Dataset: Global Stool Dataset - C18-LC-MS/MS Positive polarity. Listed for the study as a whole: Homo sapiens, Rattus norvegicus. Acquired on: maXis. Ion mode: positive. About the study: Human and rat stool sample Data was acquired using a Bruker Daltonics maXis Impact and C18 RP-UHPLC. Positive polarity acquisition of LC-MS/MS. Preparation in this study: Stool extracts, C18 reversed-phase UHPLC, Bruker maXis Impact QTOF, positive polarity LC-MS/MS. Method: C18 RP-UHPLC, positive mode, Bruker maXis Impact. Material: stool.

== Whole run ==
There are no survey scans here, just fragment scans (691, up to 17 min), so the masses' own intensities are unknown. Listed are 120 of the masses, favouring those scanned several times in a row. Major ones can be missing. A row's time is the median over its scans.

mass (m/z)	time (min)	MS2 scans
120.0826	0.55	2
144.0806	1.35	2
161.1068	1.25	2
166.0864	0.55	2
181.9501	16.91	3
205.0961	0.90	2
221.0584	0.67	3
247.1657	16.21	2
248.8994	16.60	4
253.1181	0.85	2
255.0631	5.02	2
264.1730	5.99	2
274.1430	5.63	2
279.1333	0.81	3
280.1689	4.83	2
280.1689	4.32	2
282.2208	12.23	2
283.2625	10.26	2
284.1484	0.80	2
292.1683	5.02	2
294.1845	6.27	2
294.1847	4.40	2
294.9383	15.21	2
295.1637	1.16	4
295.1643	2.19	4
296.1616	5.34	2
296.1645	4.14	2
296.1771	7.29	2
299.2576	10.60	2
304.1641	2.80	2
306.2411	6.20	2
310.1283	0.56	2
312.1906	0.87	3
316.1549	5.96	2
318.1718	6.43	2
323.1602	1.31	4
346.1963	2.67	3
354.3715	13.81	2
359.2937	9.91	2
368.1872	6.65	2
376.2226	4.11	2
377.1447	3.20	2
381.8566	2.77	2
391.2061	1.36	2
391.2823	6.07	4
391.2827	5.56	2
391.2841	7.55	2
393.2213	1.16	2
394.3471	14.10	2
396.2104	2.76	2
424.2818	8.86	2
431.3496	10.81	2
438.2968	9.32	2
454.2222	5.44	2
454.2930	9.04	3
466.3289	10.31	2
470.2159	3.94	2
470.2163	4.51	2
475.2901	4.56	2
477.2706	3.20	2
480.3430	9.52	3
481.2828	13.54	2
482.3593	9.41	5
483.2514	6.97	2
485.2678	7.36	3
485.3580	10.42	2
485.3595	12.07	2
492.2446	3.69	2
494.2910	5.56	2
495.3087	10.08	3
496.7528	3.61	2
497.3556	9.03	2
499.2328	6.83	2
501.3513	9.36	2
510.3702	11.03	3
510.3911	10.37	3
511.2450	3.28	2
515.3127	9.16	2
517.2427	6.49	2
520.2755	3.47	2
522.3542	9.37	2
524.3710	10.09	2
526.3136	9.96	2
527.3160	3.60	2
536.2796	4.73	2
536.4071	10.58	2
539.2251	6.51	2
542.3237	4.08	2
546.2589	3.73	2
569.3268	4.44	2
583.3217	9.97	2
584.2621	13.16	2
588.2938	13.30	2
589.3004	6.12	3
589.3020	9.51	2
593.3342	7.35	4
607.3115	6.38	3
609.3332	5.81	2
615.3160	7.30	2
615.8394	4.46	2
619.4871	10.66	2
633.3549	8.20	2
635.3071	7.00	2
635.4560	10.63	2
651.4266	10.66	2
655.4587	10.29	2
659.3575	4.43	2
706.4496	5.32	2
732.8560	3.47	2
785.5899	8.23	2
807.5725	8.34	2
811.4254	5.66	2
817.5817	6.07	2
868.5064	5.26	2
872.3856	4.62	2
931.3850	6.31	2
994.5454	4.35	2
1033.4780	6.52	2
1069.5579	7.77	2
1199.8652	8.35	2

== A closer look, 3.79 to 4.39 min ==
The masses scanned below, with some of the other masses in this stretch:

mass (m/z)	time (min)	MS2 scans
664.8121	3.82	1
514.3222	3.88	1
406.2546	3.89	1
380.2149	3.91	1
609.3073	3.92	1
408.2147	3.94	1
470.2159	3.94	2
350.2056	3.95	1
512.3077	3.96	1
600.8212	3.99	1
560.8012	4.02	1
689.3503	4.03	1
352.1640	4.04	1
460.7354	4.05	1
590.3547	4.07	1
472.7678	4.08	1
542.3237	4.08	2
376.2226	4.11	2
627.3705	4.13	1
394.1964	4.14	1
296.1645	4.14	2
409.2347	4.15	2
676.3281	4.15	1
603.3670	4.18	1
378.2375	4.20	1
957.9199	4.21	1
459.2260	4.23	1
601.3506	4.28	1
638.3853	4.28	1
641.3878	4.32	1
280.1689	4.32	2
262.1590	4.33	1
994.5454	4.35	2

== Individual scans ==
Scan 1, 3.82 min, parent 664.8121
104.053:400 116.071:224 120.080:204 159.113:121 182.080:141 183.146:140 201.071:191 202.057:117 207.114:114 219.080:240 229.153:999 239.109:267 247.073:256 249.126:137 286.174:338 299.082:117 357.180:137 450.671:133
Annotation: Low-mass fragments fit 120.080 C8H10N+, 116.071 C5H10NO2+. Often a marker: 120.080 (phenylalanine immonium); isomers are possible. No formula scored well. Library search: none.

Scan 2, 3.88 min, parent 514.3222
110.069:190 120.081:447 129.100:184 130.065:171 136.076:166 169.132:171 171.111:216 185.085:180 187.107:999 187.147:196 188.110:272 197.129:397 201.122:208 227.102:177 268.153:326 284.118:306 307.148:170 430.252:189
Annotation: Likely formula C24H43N5O7 ([M+H]+, ion C24H44N5O7+). This scan alone may not settle the call. (p = 0.74).
Annotated peaks:
- 120.081 C8H10N+
- 130.065 C9H8N+
- 136.076 C8H10NO+
- 187.107 C8H15N2O3+
- 187.147 C14H19+
- 197.129 C10H17N2O2+
- 201.122 C9H17N2O3+
- 227.102 C10H15N2O4+
- 284.118 C7H18N5O7+
- 307.148 C12H23N2O7+
- 430.252 C20H36N3O7+

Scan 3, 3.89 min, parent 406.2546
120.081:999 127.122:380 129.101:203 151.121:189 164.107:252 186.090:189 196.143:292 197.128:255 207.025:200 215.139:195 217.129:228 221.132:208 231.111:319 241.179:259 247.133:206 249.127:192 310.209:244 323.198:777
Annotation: Low-mass fragments fit 164.107 C10H14NO+, 127.122 C7H15N2+, 120.081 C8H10N+. Often a marker: 120.081 (phenylalanine immonium); isomers are possible. No formula scored well. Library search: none.

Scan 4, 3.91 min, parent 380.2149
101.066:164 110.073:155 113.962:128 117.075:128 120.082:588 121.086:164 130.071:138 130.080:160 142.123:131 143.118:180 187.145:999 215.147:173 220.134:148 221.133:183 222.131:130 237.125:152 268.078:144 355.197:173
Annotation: Tentative composition C19H30N3O5+. This scan alone may not settle the call.

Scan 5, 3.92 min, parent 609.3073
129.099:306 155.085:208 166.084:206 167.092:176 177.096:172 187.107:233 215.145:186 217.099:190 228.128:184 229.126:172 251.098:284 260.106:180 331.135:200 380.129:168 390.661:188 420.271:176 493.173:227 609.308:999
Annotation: Tentative composition C26H50NaO14+. This ion alone may not settle the call.

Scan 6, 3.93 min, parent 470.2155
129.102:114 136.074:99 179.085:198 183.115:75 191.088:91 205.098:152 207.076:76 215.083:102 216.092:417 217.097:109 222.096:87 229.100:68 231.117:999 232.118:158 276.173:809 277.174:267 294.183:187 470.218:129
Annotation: Likely formula C26H31NO7 ([M+H]+, ion C26H32NO7+). (p = 0.88).
Ranked candidates for C26H31NO7 [M+H]+:
- CN(C)CCC=C1c2ccccc2CC(OC2OC(C(=O)O)C(O)C(O)C2O)c2ccccc21 (in silico) 0.18
- C[N+](C)(CCC=C1c2ccccc2CC(O)c2ccccc21)C1OC(C(=O)[O-])C(O)C(O)C1O 0.09
- not listed 0.73
Annotated peaks:
- 136.074 C8H10NO+
- 179.085 C14H11+
- 215.083 C17H11+
- 216.092 C17H12+•
- 222.096 C8H16NO6+
- 229.100 C18H13+
- 231.117 C18H15+
- 276.173 C20H22N+
- 294.183 C20H24NO+
- 470.218 precursor

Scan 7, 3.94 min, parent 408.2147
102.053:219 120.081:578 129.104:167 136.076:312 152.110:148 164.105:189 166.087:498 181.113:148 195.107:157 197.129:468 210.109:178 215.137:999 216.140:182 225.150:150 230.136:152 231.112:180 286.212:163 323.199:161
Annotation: Tentative composition C20H30N3O6+. This scan alone may not settle the call.

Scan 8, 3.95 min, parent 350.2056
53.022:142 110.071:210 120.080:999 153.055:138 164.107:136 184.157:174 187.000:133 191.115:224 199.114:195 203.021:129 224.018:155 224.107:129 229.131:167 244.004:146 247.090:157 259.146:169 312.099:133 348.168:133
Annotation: Tentative composition C18H28N3O4+. This scan alone may not settle the call.

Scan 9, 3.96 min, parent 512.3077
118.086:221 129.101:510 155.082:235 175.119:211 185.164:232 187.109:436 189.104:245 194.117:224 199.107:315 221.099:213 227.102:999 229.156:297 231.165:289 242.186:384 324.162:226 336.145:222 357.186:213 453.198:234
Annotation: Low-mass fragments fit 118.086 C5H12NO2+. No formula scored well. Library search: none.

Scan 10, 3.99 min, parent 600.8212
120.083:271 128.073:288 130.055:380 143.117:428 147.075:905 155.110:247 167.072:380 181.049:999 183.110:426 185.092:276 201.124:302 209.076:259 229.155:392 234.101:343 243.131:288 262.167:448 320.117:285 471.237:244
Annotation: Low-mass fragments fit 147.075 C5H11N2O3+. No formula scored well. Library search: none.

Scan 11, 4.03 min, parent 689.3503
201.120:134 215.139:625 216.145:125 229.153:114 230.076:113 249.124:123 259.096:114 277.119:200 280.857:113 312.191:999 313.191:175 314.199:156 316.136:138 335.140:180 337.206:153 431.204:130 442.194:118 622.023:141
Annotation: Likely formula C33H48N6O10 ([M+H]+, ion C33H49N6O10+). (p = 0.89). Likely class: Polypeptides. This scan alone may not settle the call.
Ranked candidates for C33H48N6O10 [M+H]+:
- CC(C)C(NC(=O)C1CCCN1C(=O)C1CCCN1C(=O)C(NC(=O)C(Cc1ccccc1)NC(=O)C(N)CCC(=O)O)C(C)O)C(=O)O (in silico) 0.17
- not listed 0.83
Annotated peaks:
- 215.139 C10H19N2O3+
- 216.145 C8H18N5O2+
- 229.153 C11H21N2O3+
- 230.076 C8H12N3O5+
- 249.124 C16H15N3+•
- 312.191 C15H26N3O4+
- 314.199 C19H26N2O2+•
- 337.206 C13H29N4O6+

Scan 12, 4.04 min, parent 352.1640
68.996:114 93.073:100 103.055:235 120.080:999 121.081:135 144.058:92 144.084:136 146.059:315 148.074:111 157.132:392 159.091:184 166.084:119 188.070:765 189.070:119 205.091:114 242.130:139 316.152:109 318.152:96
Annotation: Likely H-phe-trp-oh, NC(Cc1ccccc1)C(=O)NC(Cc1c[nH]c2ccccc12)C(=O)O or a close isomer (C20H21N3O3, [M+H]+). (p = 0.84). Likely class: Carboxylic acids and derivatives.
Annotated peaks:
- 68.996 C3HO2+
- 103.055 C8H7+
- 120.080 C8H10N+
- 146.059 C9H8NO+
- 148.074 C9H10NO+
- 159.091 C10H11N2+
- 188.070 C11H10NO2+
- 242.130 C16H18O2+•

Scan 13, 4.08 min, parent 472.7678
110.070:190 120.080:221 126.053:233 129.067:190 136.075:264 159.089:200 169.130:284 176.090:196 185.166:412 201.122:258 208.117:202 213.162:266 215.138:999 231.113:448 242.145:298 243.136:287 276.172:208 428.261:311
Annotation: Low-mass fragments fit 120.080 C8H10N+. Often a marker: 120.080 (phenylalanine immonium); isomers are possible. No formula scored well. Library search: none.

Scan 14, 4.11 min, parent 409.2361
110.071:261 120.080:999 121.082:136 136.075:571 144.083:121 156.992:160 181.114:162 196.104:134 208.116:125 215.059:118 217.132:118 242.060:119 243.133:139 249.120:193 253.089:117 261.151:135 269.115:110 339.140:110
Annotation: Low-mass fragments fit 120.080 C8H10N+. Often a marker: 120.080 (phenylalanine immonium); isomers are possible. No formula scored well. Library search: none.

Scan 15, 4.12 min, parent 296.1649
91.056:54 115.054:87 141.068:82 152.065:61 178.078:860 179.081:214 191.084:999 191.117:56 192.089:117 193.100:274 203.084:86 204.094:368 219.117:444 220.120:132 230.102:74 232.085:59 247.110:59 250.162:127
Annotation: Ion formula C19H22NO2+; adduct and structure open. (p = 0.99).
Annotated peaks:
- 115.054 C9H7+
- 178.078 C14H10+•
- 191.084 C15H11+
- 193.100 C15H13+
- 203.084 C16H11+
- 219.117 C17H15+
- 247.110 C18H15O+

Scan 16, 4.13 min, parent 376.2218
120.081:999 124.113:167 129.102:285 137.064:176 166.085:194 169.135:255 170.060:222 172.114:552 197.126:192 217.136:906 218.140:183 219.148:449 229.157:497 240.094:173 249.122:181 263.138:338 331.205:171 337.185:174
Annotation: Likely formula C20H29N3O4 ([M+H]+, ion C20H30N3O4+). (p = 0.80).
Ranked candidates for C20H29N3O4 [M+H]+:
- Phe-Pro-Ile, CCC(C)C(NC(=O)C1CCCN1C(=O)C(N)Cc1ccccc1)C(=O)O 0.23
- Leu-Pro-Phe, CC(C)CC(N)C(=O)N1CCCC1C(=O)NC(Cc1ccccc1)C(=O)O 0.10
- not listed 0.67
Annotated peaks:
- 120.081 C8H10N+
- 124.113 C8H14N+
- 129.102 C6H13N2O+
- 166.085 C9H12NO2+
- 170.060 C11H8NO+
- 219.148 C13H19N2O+
- 249.122 C13H17N2O3+
- 263.138 C14H19N2O3+

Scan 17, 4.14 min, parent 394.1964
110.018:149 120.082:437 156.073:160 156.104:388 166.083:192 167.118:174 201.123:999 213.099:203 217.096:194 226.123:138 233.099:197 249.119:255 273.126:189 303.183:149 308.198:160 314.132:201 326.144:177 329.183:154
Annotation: Tentative composition C19H28N3O6+. (p = 0.52).
Ranked candidates for C19H27N3O6 [M+H]+:
- Glu-Val-Phe, CC(C)C(NC(=O)C(N)CCC(=O)O)C(=O)NC(Cc1ccccc1)C(=O)O 0.05
- Asp-Leu-Phe, CC(C)CC(NC(=O)C(N)CC(=O)O)C(=O)NC(Cc1ccccc1)C(=O)O 0.05
- not listed 0.90
Annotated peaks:
- 167.118 C9H15N2O+
- 201.123 C9H17N2O3+
- 213.099 C10H15NO4+•
- 217.096 C12H13N2O2+
- 273.126 C18H15N3+•
- 303.183 C18H25NO3+•
- 308.198 C18H28O4+•
- 314.132 C13H20N3O6+
- 326.144 C15H22N2O6+•

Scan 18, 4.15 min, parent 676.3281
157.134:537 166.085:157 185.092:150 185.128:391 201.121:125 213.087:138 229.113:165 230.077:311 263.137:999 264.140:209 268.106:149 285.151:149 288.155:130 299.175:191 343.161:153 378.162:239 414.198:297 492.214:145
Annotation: Likely formula C31H45N7O10 ([M+H]+, ion C31H46N7O10+). This scan alone may not settle the call. (p = 0.86).
Annotated peaks:
- 166.085 C9H12NO2+
- 185.092 C8H13N2O3+
- 185.128 C9H17N2O2+
- 229.113 C5H17N4O6+
- 268.106 C15H14N3O2+
- 299.175 C18H23N2O2+

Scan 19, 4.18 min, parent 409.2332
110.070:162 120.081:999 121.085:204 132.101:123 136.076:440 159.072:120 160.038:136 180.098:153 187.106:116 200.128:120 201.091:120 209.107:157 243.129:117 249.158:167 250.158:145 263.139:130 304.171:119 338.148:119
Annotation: Low-mass fragments fit 136.076 C8H10NO+, 120.081 C8H10N+, 110.070 C5H8N3+. Often a marker: 136.076 (tyrosine immonium), 120.081 (phenylalanine immonium), 110.070 (histidine immonium); isomers are possible. No formula scored well. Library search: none.

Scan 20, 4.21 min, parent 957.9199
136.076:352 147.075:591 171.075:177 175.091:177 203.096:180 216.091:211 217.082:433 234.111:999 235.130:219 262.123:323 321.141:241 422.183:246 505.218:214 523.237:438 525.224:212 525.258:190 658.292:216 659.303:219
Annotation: Low-mass fragments fit 171.075 C7H11N2O3+, 147.075 C5H11N2O3+, 136.076 C8H10NO+. Often a marker: 136.076 (tyrosine immonium); isomers are possible. No formula scored well. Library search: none.

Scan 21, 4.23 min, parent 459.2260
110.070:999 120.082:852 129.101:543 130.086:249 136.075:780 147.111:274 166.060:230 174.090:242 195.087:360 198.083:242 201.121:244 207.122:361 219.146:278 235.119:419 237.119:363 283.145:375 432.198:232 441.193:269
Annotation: Low-mass fragments fit 147.111 C6H15N2O2+, 130.086 C6H12NO2+. No formula scored well. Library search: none.

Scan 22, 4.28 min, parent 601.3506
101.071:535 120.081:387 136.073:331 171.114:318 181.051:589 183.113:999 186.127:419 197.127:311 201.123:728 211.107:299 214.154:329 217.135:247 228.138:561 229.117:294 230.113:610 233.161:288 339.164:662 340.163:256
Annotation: Likely formula C27H48N6O9 ([M+H]+, ion C27H49N6O9+). (p = 0.82). Likely class: Carboxylic acids and derivatives. This scan alone may not settle the call.
Annotated peaks:
- 101.071 C4H9N2O+
- 120.081 C8H10N+
- 183.113 C9H15N2O2+
- 186.127 C13H16N+
- 197.127 C10H17N2O2+
- 201.123 C9H17N2O3+
- 211.107 C10H15N2O3+
- 214.154 C10H20N3O2+
- 228.138 C15H18NO+
- 230.113 C9H16N3O4+
- 340.163 C16H24N2O6+•

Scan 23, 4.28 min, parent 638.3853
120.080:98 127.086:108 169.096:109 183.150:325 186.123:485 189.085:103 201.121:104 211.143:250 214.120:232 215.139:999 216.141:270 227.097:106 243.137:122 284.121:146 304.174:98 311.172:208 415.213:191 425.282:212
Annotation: Likely formula C30H51N7O8 ([M+H]+, ion C30H52N7O8+). (p = 0.86). Likely class: Polypeptides. This scan alone may not settle the call.
Annotated peaks:
- 120.080 C8H10N+
- 127.086 C6H11N2O+
- 169.096 C8H13N2O2+
- 186.123 C8H16N3O2+
- 189.085 C7H13N2O4+
- 211.143 C11H19N2O2+
- 215.139 C10H19N2O3+
- 227.097 C5H15N4O6+
- 243.137 C16H19O2+
- 425.282 C19H41N2O8+

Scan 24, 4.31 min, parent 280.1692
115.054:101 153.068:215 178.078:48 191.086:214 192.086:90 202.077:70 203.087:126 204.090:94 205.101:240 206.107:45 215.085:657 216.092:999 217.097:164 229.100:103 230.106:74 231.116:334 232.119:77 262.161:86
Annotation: Ion formula C19H22NO+; adduct and structure open. (p = 1.00). Likely class: Dibenzocycloheptenes.
Annotated peaks:
- 115.054 C9H7+
- 153.068 C12H9+
- 205.101 C16H13+
- 216.092 C17H12+•
- 231.116 C18H15+

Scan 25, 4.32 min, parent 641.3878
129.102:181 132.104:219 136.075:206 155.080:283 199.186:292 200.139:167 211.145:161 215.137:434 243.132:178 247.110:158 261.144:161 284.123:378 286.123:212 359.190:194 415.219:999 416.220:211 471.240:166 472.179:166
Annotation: Low-mass fragments fit 129.102 C6H13N2O+. No formula scored well. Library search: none.

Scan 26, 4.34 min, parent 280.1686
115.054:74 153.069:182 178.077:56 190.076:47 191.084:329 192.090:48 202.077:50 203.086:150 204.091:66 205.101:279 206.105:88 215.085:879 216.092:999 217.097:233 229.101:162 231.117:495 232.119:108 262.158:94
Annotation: Ion formula C19H22NO+; adduct and structure open. (p = 1.00). Likely class: Dibenzocycloheptenes.
Annotated peaks:
- 115.054 C9H7+
- 153.069 C12H9+
- 191.084 C15H11+
- 203.086 C16H11+
- 205.101 C16H13+
- 216.092 C17H12+•
- 231.117 C18H15+
- 262.158 C19H20N+

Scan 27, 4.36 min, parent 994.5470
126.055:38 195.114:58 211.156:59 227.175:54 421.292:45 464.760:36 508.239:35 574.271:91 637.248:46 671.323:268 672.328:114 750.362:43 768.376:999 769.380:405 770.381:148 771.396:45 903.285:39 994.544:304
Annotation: Tentative composition C46H76N9O15+. (p = 0.66).
Annotated peaks:
- 227.175 C12H23N2O2+
- 994.544 precursor

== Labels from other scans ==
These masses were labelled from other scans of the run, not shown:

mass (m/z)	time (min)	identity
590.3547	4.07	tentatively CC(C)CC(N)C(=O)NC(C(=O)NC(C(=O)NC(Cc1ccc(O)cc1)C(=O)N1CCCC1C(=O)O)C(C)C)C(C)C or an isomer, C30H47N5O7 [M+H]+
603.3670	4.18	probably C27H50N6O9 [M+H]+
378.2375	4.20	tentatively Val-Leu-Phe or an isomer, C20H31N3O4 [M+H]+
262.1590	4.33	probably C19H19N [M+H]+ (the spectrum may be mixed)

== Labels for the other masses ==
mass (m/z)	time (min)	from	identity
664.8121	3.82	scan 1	unknown
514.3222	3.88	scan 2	probably C24H43N5O7 [M+H]+
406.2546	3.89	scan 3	unknown
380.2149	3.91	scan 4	tentatively C19H30N3O5+
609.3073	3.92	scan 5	tentatively C26H50NaO14+
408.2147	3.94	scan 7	tentatively C20H30N3O6+
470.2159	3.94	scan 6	probably C26H31NO7 [M+H]+
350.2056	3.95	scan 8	tentatively C18H28N3O4+
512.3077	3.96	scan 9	unknown
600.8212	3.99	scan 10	unknown
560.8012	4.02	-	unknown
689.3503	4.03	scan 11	probably C33H48N6O10 [M+H]+
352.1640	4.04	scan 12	likely H-phe-trp-oh or an isomer, C20H21N3O3 [M+H]+
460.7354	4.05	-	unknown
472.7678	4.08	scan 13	unknown
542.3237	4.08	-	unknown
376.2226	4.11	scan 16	probably C20H29N3O4 [M+H]+
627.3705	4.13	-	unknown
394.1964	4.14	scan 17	tentatively C19H28N3O6+
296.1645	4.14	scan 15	C19H22NO2+
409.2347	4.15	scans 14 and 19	unknown
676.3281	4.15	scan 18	probably C31H45N7O10 [M+H]+
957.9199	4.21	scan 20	unknown
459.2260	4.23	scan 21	unknown
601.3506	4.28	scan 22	probably C27H48N6O9 [M+H]+
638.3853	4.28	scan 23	probably C30H51N7O8 [M+H]+
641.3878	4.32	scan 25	unknown
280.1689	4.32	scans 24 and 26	C19H22NO+
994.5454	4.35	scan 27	tentatively C46H76N9O15+